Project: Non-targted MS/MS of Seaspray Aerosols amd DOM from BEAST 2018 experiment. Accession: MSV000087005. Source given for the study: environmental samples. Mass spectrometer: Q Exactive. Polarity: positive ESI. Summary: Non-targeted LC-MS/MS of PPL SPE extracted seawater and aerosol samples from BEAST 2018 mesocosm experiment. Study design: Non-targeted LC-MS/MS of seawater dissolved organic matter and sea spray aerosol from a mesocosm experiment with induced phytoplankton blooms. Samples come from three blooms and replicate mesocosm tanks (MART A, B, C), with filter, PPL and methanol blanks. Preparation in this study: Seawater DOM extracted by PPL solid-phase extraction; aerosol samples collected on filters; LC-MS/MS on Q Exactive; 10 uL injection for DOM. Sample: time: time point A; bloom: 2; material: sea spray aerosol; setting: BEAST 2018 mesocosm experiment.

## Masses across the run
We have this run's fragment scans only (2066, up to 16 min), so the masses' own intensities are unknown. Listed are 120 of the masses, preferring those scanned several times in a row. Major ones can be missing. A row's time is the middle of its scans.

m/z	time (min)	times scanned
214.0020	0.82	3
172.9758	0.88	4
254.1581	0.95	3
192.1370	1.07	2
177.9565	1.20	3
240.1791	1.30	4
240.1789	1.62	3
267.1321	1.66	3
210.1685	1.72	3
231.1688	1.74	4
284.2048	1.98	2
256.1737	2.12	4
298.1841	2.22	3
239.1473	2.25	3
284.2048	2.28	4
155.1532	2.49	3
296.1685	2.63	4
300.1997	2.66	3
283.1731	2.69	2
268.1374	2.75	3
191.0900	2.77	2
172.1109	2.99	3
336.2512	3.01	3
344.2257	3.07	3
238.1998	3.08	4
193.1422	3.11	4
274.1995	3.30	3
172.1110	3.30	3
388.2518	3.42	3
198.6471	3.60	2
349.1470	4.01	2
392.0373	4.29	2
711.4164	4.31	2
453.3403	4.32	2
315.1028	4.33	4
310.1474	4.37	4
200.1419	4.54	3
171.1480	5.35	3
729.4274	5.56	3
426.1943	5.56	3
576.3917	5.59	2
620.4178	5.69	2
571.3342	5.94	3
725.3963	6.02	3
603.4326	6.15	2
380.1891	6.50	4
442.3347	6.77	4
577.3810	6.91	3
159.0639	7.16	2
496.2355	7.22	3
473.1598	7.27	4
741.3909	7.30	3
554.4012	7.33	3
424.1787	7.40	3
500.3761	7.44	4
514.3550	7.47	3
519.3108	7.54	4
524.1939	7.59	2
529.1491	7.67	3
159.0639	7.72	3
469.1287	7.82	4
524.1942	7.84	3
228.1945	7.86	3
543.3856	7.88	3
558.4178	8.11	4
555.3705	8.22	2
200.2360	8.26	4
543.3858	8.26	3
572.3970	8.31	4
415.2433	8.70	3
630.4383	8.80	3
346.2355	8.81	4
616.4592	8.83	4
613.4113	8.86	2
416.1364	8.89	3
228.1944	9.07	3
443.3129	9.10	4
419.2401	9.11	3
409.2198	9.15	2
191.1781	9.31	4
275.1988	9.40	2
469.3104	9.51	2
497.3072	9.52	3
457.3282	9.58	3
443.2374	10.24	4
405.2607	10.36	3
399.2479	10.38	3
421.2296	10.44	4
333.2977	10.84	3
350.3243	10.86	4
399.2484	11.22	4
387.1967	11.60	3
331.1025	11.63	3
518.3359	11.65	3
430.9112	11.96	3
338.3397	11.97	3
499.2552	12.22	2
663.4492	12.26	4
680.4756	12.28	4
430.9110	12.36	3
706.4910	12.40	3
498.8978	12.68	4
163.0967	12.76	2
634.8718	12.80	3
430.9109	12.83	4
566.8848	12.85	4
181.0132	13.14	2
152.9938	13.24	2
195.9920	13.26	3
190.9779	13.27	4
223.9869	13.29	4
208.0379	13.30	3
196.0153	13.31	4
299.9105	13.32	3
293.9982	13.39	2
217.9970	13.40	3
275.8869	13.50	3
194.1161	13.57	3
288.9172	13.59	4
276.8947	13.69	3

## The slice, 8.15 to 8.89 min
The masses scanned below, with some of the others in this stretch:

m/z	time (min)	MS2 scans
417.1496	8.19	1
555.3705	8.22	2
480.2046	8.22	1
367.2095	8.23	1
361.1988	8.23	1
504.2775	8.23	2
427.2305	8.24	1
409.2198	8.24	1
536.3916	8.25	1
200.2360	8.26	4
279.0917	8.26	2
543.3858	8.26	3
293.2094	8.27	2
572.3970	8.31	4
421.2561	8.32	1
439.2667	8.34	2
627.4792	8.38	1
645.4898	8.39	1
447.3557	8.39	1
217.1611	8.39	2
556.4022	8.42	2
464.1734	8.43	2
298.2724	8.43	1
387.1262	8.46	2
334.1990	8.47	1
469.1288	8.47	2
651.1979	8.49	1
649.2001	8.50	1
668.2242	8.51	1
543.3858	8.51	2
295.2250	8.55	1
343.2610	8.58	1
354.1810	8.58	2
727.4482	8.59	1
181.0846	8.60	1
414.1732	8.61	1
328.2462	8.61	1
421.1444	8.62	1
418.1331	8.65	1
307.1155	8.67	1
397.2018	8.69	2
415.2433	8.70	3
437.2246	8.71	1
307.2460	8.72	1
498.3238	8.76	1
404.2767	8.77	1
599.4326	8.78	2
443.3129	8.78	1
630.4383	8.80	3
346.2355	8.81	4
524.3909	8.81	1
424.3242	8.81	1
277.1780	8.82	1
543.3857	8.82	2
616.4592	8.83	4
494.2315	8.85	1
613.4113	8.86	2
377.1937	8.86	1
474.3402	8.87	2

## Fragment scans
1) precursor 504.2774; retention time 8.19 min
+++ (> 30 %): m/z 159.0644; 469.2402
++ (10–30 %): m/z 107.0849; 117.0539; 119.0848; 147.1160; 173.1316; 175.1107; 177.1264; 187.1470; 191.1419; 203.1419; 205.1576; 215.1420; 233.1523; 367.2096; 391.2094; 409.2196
Likely formula C24H38O10 ([M+NH4]+, ion C24H42NO10+).
Peak formulas, by exact mass:
469.2402 C24H37O9+ (loss of H2O + NH3)
409.2196 C22H33O7+
391.2094 C22H31O6+
367.2096 C20H31O6+
233.1523 C15H21O2+
215.1420 C15H19O+
205.1576 C14H21O+
203.1419 C14H19O+
191.1419 C13H19O+
187.1470 C14H19+
177.1264 C12H17O+
175.1107 C12H15O+
173.1316 C13H17+
159.0644 C7H11O4+
147.1160 C11H15+
119.0848 C9H11+
117.0539 C5H9O3+
107.0849 C8H11+

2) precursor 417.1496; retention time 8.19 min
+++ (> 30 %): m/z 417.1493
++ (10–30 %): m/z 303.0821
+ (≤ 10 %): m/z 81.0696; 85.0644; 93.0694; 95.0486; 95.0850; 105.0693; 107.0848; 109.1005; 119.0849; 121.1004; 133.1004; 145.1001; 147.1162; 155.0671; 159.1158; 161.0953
Likely formula C20H26O8 ([M+Na]+, ion C20H26NaO8+).
Candidates for C20H26O8 [M+Na]+, with the chance of each:
6-[2-(5-carboxypentoxycarbonyl)benzoyl]oxyhexanoic acid, O=C(O)CCCCCOC(=O)c1ccccc1C(=O)OCCCCCC(=O)O: 0.14
other: 0.86
Peak formulas, by exact mass:
417.1493 C20H26NaO8+ precursor
303.0821 C14H16NaO6+
161.0953 C11H13O+
159.1158 C12H15+
155.0671 C6H12NaO3+
147.1162 C11H15+
145.1001 C11H13+
133.1004 C10H13+
121.1004 C9H13+
119.0849 C9H11+
109.1005 C8H13+
107.0848 C8H11+
105.0693 C8H9+
95.0850 C7H11+
95.0486 C6H7O+
93.0694 C7H9+
85.0644 C5H9O+
81.0696 C6H9+

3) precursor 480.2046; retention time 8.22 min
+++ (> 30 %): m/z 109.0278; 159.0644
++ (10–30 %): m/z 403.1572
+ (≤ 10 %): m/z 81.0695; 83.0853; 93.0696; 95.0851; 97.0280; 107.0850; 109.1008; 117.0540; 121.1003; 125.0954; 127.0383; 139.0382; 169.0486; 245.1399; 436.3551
Likely formula C20H30O12 ([M+NH4]+, ion C20H34NO12+).
Peak formulas, by exact mass:
403.1572 C18H27O10+ (loss of C2H7NO2)
169.0486 C8H9O4+
159.0644 C7H11O4+
127.0383 C6H7O3+
117.0540 C5H9O3+
109.0278 C6H5O2+

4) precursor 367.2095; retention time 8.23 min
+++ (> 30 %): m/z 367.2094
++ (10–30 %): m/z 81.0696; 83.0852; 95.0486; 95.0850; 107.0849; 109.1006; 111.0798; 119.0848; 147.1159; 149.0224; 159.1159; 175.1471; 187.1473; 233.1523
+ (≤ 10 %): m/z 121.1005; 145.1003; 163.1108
Likely formula C20H30O6 ([M+H]+, ion C20H31O6+).
Peak formulas, by exact mass:
367.2094 C20H31O6+ precursor
233.1523 C15H21O2+
187.1473 C14H19+
175.1471 C13H19+
163.1108 C11H15O+
159.1159 C12H15+
149.0224 C8H5O3+
147.1159 C11H15+
145.1003 C11H13+
121.1005 C9H13+
119.0848 C9H11+
111.0798 C7H11O+
109.1006 C8H13+
107.0849 C8H11+
95.0850 C7H11+
95.0486 C6H7O+
83.0852 C6H11+
81.0696 C6H9+

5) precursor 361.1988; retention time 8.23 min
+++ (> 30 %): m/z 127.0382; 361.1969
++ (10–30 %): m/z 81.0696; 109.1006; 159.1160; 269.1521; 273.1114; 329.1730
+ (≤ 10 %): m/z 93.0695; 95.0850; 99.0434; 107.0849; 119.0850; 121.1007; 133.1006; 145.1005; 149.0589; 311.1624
The ion is C21H29O5+.
Peak formulas, by exact mass:
361.1969 C21H29O5+ precursor
329.1730 C20H25O4+ (loss of CH4O)
311.1624 C20H23O3+
269.1521 C18H21O2+ (loss of C3H8O3)
159.1160 C12H15+
149.0589 C9H9O2+
145.1005 C11H13+
133.1006 C10H13+
127.0382 C6H7O3+
121.1007 C9H13+
119.0850 C9H11+
109.1006 C8H13+
107.0849 C8H11+
99.0434 C5H7O2+
95.0850 C7H11+
93.0695 C7H9+
81.0696 C6H9+

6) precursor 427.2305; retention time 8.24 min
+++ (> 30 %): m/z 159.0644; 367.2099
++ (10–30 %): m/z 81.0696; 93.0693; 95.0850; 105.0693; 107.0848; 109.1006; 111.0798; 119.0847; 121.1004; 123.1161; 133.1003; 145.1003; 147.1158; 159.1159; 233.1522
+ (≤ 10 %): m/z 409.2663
Likely formula C22H34O8 ([M+H]+, ion C22H35O8+).
Peak formulas, by exact mass:
367.2099 C20H31O6+ (loss of C2H4O2)
233.1522 C15H21O2+
159.1159 C12H15+
159.0644 C7H11O4+
147.1158 C11H15+
145.1003 C11H13+
133.1003 C10H13+
123.1161 C9H15+
121.1004 C9H13+
119.0847 C9H11+
111.0798 C7H11O+
109.1006 C8H13+
107.0848 C8H11+
105.0693 C8H9+
95.0850 C7H11+
93.0693 C7H9+
81.0696 C6H9+

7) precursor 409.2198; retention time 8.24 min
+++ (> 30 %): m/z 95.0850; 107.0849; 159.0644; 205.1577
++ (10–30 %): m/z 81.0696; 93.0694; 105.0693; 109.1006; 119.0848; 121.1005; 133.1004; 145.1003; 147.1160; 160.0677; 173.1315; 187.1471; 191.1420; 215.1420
Comes out with scan 6, and the two masses fit one molecule, C22H34O8, as [M+H]+ there and [M+H-H2O]+ here. So this ion is probably C22H33O7+.
Peak formulas, by exact mass:
215.1420 C15H19O+
205.1577 C14H21O+
191.1420 C13H19O+
187.1471 C14H19+
173.1315 C13H17+
159.0644 C7H11O4+
147.1160 C11H15+
145.1003 C11H13+
133.1004 C10H13+
121.1005 C9H13+
119.0848 C9H11+
109.1006 C8H13+
107.0849 C8H11+
105.0693 C8H9+
95.0850 C7H11+
93.0694 C7H9+
81.0696 C6H9+

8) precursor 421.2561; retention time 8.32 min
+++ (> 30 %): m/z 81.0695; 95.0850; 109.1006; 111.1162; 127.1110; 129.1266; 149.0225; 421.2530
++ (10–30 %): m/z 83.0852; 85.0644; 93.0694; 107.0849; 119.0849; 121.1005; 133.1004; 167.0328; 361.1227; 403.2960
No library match. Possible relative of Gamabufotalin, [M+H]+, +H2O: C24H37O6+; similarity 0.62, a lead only. Formula candidates: C24H37O6+, score 0.79. Under C24H37O6+: assigned product ions: 167.0328 C8H7O4+, 149.0225 C8H5O3+, 133.1004 C10H13+, 129.1266 C8H17O+, 127.1110 C8H15O+, 121.1005 C9H13+, 119.0849 C9H11+, 111.1162 C8H15+, 109.1006 C8H13+, 107.0849 C8H11+, 95.0850 C7H11+, 93.0694 C7H9+, 85.0644 C5H9O+, 83.0852 C6H11+, 81.0695 C6H9+.

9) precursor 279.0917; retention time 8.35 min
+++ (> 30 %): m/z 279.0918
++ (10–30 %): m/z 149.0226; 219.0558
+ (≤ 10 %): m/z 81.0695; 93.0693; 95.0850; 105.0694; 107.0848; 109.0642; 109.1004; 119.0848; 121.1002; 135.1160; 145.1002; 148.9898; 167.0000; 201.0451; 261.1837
Ion formula probably C18H16OP+. This spectrum alone may not be enough to confirm it.

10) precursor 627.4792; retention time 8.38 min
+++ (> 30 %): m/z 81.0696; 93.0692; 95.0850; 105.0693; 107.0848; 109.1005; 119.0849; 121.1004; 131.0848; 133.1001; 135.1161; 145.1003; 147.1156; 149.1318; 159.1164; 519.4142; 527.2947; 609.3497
Likely formula C36H66O8 ([M+H]+, ion C36H67O8+).
Peak formulas, by exact mass:
159.1164 C12H15+
149.1318 C11H17+
147.1156 C11H15+
145.1003 C11H13+
135.1161 C10H15+
133.1001 C10H13+
131.0848 C10H11+
121.1004 C9H13+
119.0849 C9H11+
109.1005 C8H13+
107.0848 C8H11+
105.0693 C8H9+
95.0850 C7H11+
93.0692 C7H9+
81.0696 C6H9+

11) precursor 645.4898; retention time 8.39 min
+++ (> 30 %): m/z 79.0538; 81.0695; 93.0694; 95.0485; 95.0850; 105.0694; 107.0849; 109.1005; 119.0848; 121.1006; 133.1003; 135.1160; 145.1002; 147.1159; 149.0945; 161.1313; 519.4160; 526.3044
Ion formula probably C36H69O9+. This ion alone may not settle the call.
Peak formulas, by exact mass:
161.1313 C12H17+
149.0945 C10H13O+
147.1159 C11H15+
145.1002 C11H13+
135.1160 C10H15+
133.1003 C10H13+
121.1006 C9H13+
119.0848 C9H11+
109.1005 C8H13+
107.0849 C8H11+
105.0694 C8H9+
95.0850 C7H11+
95.0485 C6H7O+
93.0694 C7H9+
81.0695 C6H9+
79.0538 C6H7+

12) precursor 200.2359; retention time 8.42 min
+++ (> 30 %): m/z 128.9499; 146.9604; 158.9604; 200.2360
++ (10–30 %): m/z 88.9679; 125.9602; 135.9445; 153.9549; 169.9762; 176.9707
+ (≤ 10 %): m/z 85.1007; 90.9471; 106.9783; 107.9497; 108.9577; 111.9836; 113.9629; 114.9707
Ion formula probably C13H30N+. This spectrum alone may not be enough to confirm it. Some main peaks are unassigned, so the spectrum may be mixed.

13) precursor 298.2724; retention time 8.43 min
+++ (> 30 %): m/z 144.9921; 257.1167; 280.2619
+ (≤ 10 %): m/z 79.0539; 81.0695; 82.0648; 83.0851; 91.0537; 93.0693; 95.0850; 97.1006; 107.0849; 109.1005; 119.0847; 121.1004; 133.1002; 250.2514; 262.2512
Likely formula C18H35NO2 ([M+H]+, ion C18H36NO2+). Some main peaks are unassigned, so the spectrum may be mixed.

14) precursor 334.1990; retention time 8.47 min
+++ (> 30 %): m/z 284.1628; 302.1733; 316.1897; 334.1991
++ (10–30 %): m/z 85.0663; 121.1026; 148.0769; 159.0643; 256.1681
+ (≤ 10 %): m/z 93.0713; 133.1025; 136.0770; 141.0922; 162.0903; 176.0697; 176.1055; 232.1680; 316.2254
Likely formula C19H27NO4 ([M+H]+, ion C19H28NO4+).
Peak formulas, by exact mass:
334.1991 C19H28NO4+ precursor
302.1733 C18H24NO3+ (loss of CH4O)
284.1628 C18H22NO2+
256.1681 C17H22NO+ (loss of C2H6O3)
232.1680 C15H22NO+
176.1055 C11H14NO+
176.0697 C10H10NO2+
162.0903 C10H12NO+
159.0643 C7H11O4+

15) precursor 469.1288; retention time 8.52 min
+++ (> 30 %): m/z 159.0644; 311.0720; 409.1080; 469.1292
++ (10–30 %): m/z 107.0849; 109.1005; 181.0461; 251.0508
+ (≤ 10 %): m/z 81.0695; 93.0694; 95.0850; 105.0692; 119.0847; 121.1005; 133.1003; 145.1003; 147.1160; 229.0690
Likely formula C19H26O12 ([M+Na]+, ion C19H26NaO12+). A better scan would help confirm this.
Peak formulas, by exact mass:
469.1292 C19H26NaO12+ precursor
409.1080 C17H22NaO10+ (loss of C2H4O2)
311.0720 C12H16NaO8+
251.0508 C10H12NaO6+
229.0690 C10H13O6+
181.0461 C7H10NaO4+
159.0644 C7H11O4+
147.1160 C11H15+
145.1003 C11H13+
133.1003 C10H13+
121.1005 C9H13+
119.0847 C9H11+
109.1005 C8H13+
107.0849 C8H11+
105.0692 C8H9+
95.0850 C7H11+
93.0694 C7H9+
81.0695 C6H9+

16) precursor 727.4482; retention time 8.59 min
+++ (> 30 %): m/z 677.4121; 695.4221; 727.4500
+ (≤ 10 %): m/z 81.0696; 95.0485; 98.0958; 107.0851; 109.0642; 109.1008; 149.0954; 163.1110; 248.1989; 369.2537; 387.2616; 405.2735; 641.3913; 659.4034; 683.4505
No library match. No formula scored well. Losses from the precursor: CH4O to 695.4221. By mass alone: 98.0958 C6H12N+.

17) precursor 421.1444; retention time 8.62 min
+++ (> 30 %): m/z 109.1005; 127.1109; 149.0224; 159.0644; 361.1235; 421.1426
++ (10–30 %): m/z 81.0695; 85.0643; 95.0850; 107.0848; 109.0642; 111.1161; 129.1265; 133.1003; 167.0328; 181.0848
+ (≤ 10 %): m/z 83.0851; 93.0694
Likely formula C19H26O9 ([M+Na]+, ion C19H26NaO9+).
Peak formulas, by exact mass:
421.1426 C19H26NaO9+ precursor
361.1235 C17H22NaO7+ (loss of C2H4O2)
181.0848 C10H13O3+
167.0328 C8H7O4+
159.0644 C7H11O4+
149.0224 C8H5O3+
133.1003 C10H13+
129.1265 C8H17O+
127.1109 C8H15O+
111.1161 C8H15+
109.1005 C8H13+
109.0642 C7H9O+
107.0848 C8H11+
95.0850 C7H11+
93.0694 C7H9+
85.0643 C5H9O+
83.0851 C6H11+
81.0695 C6H9+

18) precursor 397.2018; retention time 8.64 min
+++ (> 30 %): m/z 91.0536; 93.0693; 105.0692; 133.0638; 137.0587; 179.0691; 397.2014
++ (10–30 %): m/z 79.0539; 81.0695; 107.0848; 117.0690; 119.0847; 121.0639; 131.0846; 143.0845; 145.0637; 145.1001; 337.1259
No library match. Formula candidates: C21H33O5S+, score 0.91. Top candidate: [M+H]+ of C21H32O5S. Under C21H33O5S+: peaks explained: 179.0691 C10H11O3+, 145.1001 C11H13+, 145.0637 C10H9O+, 143.0845 C11H11+, 137.0587 C8H9O2+, 133.0638 C9H9O+, 131.0846 C10H11+, 121.0639 C8H9O+, 119.0847 C9H11+, 117.0690 C9H9+, 107.0848 C8H11+, 105.0692 C8H9+, 93.0693 C7H9+, 91.0536 C7H7+, 81.0695 C6H9+, 79.0539 C6H7+.

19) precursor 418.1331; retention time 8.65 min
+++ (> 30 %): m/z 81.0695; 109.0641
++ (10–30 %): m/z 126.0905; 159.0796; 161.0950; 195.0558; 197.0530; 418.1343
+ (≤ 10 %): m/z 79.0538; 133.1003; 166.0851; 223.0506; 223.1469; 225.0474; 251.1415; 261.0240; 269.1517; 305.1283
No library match. No formula scored well. By mass alone: 166.0851 C9H12NO2+, 133.1003 C10H13+, 126.0905 C7H12NO+, 109.0641 C7H9O+, 81.0695 C6H9+, 79.0538 C6H7+.

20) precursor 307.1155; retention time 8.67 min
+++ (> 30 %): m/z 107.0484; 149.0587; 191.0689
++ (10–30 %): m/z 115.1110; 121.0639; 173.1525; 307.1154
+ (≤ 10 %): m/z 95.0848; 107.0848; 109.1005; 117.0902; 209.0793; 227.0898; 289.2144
Ion formula probably C16H19O6+.
Peak formulas, by exact mass:
307.1154 C16H19O6+ precursor
209.0793 C11H13O4+ (loss of C5H6O2)
191.0689 C11H11O3+
149.0587 C9H9O2+
121.0639 C8H9O+
117.0902 C6H13O2+
107.0484 C7H7O+

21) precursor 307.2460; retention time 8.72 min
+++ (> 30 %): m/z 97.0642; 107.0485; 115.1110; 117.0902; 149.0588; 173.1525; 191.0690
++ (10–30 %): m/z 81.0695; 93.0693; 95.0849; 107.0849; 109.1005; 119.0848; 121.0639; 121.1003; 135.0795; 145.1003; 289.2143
Likely formula C16H34O5 ([M+H]+, ion C16H35O5+).
Candidates for C16H34O5 [M+H]+, with the chance of each:
CCCCOCC(C)OCC(C)OCC(C)OCC(C)O: 0.10
2-[2-[2-(2-butoxypropoxy)propoxy]propoxy]propan-1-ol, CCCCOC(C)COC(C)COC(C)COC(C)CO: 0.04
other: 0.86
Peak formulas, by exact mass:
173.1525 C10H21O2+
145.1003 C11H13+
135.0795 C9H11O+
121.1003 C9H13+
121.0639 C8H9O+
119.0848 C9H11+
117.0902 C6H13O2+
115.1110 C7H15O+
109.1005 C8H13+
107.0849 C8H11+
107.0485 C7H7O+
97.0642 C6H9O+
95.0849 C7H11+
93.0693 C7H9+
81.0695 C6H9+

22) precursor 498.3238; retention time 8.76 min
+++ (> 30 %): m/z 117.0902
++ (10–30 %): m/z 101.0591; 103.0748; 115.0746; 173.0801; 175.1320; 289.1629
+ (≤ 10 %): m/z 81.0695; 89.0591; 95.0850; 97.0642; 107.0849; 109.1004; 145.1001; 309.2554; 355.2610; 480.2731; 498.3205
Likely formula C23H44O10 ([M+NH4]+, ion C23H48NO10+).
Peak formulas, by exact mass:
498.3205 C23H48NO10+ precursor
175.1320 C9H19O3+
173.0801 C8H13O4+
145.1001 C11H13+
117.0902 C6H13O2+
115.0746 C6H11O2+
109.1004 C8H13+
107.0849 C8H11+
103.0748 C5H11O2+
101.0591 C5H9O2+
97.0642 C6H9O+
95.0850 C7H11+
89.0591 C4H9O2+
81.0695 C6H9+

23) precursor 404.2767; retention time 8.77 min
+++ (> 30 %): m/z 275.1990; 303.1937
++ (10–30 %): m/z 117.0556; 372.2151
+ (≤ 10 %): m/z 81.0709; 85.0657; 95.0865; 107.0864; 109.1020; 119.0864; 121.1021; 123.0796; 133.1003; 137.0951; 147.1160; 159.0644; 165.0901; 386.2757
Likely formula C24H37NO4 ([M+H]+, ion C24H38NO4+).
Peak formulas, by exact mass:
303.1937 C19H27O3+
275.1990 C18H27O2+
165.0901 C10H13O2+
159.0644 C7H11O4+
147.1160 C11H15+
137.0951 C9H13O+
133.1003 C10H13+
123.0796 C8H11O+
117.0556 C8H7N+•

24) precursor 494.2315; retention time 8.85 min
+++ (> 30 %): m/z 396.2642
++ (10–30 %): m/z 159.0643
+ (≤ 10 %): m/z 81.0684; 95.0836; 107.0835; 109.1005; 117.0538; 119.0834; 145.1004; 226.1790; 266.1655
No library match. Formula candidates: C29H36NO4S+, score 0.09. By mass alone: 159.0643 C7H11O4+.

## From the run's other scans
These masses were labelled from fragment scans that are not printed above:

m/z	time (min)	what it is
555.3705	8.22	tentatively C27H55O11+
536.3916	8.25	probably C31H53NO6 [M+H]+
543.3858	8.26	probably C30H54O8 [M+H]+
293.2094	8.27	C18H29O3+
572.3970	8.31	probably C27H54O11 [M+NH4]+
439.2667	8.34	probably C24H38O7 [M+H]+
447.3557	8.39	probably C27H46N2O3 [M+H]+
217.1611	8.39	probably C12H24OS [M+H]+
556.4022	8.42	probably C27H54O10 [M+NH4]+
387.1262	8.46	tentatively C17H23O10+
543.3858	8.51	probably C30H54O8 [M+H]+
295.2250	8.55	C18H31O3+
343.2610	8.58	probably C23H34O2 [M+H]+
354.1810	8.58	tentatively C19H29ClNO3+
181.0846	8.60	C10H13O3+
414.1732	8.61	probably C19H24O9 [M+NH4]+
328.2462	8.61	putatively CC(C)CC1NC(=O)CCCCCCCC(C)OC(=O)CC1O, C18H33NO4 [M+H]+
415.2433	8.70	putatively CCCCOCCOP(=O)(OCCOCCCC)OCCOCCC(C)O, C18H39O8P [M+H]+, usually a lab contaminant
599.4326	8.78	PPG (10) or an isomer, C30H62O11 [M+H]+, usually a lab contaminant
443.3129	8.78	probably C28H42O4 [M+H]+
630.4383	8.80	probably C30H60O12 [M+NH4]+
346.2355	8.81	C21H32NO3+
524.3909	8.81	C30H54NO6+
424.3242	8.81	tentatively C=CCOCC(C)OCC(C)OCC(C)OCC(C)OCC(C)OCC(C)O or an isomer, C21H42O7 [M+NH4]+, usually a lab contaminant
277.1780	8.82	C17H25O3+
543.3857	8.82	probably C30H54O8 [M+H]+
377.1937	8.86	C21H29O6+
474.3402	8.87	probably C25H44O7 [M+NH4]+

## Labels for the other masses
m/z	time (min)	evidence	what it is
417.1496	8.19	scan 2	probably C20H26O8 [M+Na]+
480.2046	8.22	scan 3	probably C20H30O12 [M+NH4]+
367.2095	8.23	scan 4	probably C20H30O6 [M+H]+
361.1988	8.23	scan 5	C21H29O5+
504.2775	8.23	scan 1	probably C24H38O10 [M+NH4]+
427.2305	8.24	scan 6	probably C22H34O8 [M+H]+
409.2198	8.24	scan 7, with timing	probably [M+H-H2O]+ of the molecule that gives 427.2305 (C22H34O8)
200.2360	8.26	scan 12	tentatively C13H30N+ (the spectrum may be mixed)
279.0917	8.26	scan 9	tentatively C18H16OP+
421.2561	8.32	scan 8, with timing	probably [M+H-H2O]+ of the molecule that gives 439.2667 (C24H38O7)
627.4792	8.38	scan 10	probably C36H66O8 [M+H]+
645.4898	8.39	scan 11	tentatively C36H69O9+
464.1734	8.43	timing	probably [M+NH4]+ of the molecule that gives 469.1288 (C19H26O12)
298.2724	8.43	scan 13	probably C18H35NO2 [M+H]+ (the spectrum may be mixed)
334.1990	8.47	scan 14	probably C19H27NO4 [M+H]+
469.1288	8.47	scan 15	probably C19H26O12 [M+Na]+
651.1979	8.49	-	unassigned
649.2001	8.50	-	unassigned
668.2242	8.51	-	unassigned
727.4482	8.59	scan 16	unassigned
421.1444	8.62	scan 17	probably C19H26O9 [M+Na]+
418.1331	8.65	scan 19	unassigned
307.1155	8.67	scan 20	tentatively C16H19O6+
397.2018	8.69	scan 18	unassigned
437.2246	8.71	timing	probably [M+Na]+ of the molecule that gives 415.2433 (putatively CCCCOCCOP(=O)(OCCOCCCC)OCCOCCC(C)O), usually a lab contaminant
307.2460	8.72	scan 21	probably C16H34O5 [M+H]+
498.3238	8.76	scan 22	probably C23H44O10 [M+NH4]+
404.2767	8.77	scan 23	probably C24H37NO4 [M+H]+
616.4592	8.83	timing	probably [M+NH4]+ of the molecule that gives 599.4326 (PPG (10) or an isomer), usually a lab contaminant
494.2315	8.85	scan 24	unassigned
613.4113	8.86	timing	probably [M+H]+ of the molecule that gives 630.4383 (C30H60O12)

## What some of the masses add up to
- At 8.24 min, 2 masses probably come from one molecule, C22H34O8: 427.2305 [M+H]+ and 409.2198 [M+H-H2O]+.
- At 8.34 min, 2 masses probably come from one molecule, C24H38O7: 439.2667 [M+H]+ and 421.2561 [M+H-H2O]+.
- At 8.47 min, 2 masses probably come from one molecule, C19H26O12: 469.1288 [M+Na]+ and 464.1734 [M+NH4]+.
- At 8.70 min, 2 masses probably come from one molecule, putatively CCCCOCCOP(=O)(OCCOCCCC)OCCOCCC(C)O (C18H39O8P), usually a lab contaminant: 415.2433 [M+H]+ and 437.2246 [M+Na]+.
- At 8.78 min, 2 masses probably come from one molecule, PPG (10) or an isomer (C30H62O11), usually a lab contaminant: 599.4326 [M+H]+ and 616.4592 [M+NH4]+.
- At 8.80 min, 2 masses probably come from one molecule, C30H60O12: 630.4383 [M+NH4]+ and 613.4113 [M+H]+.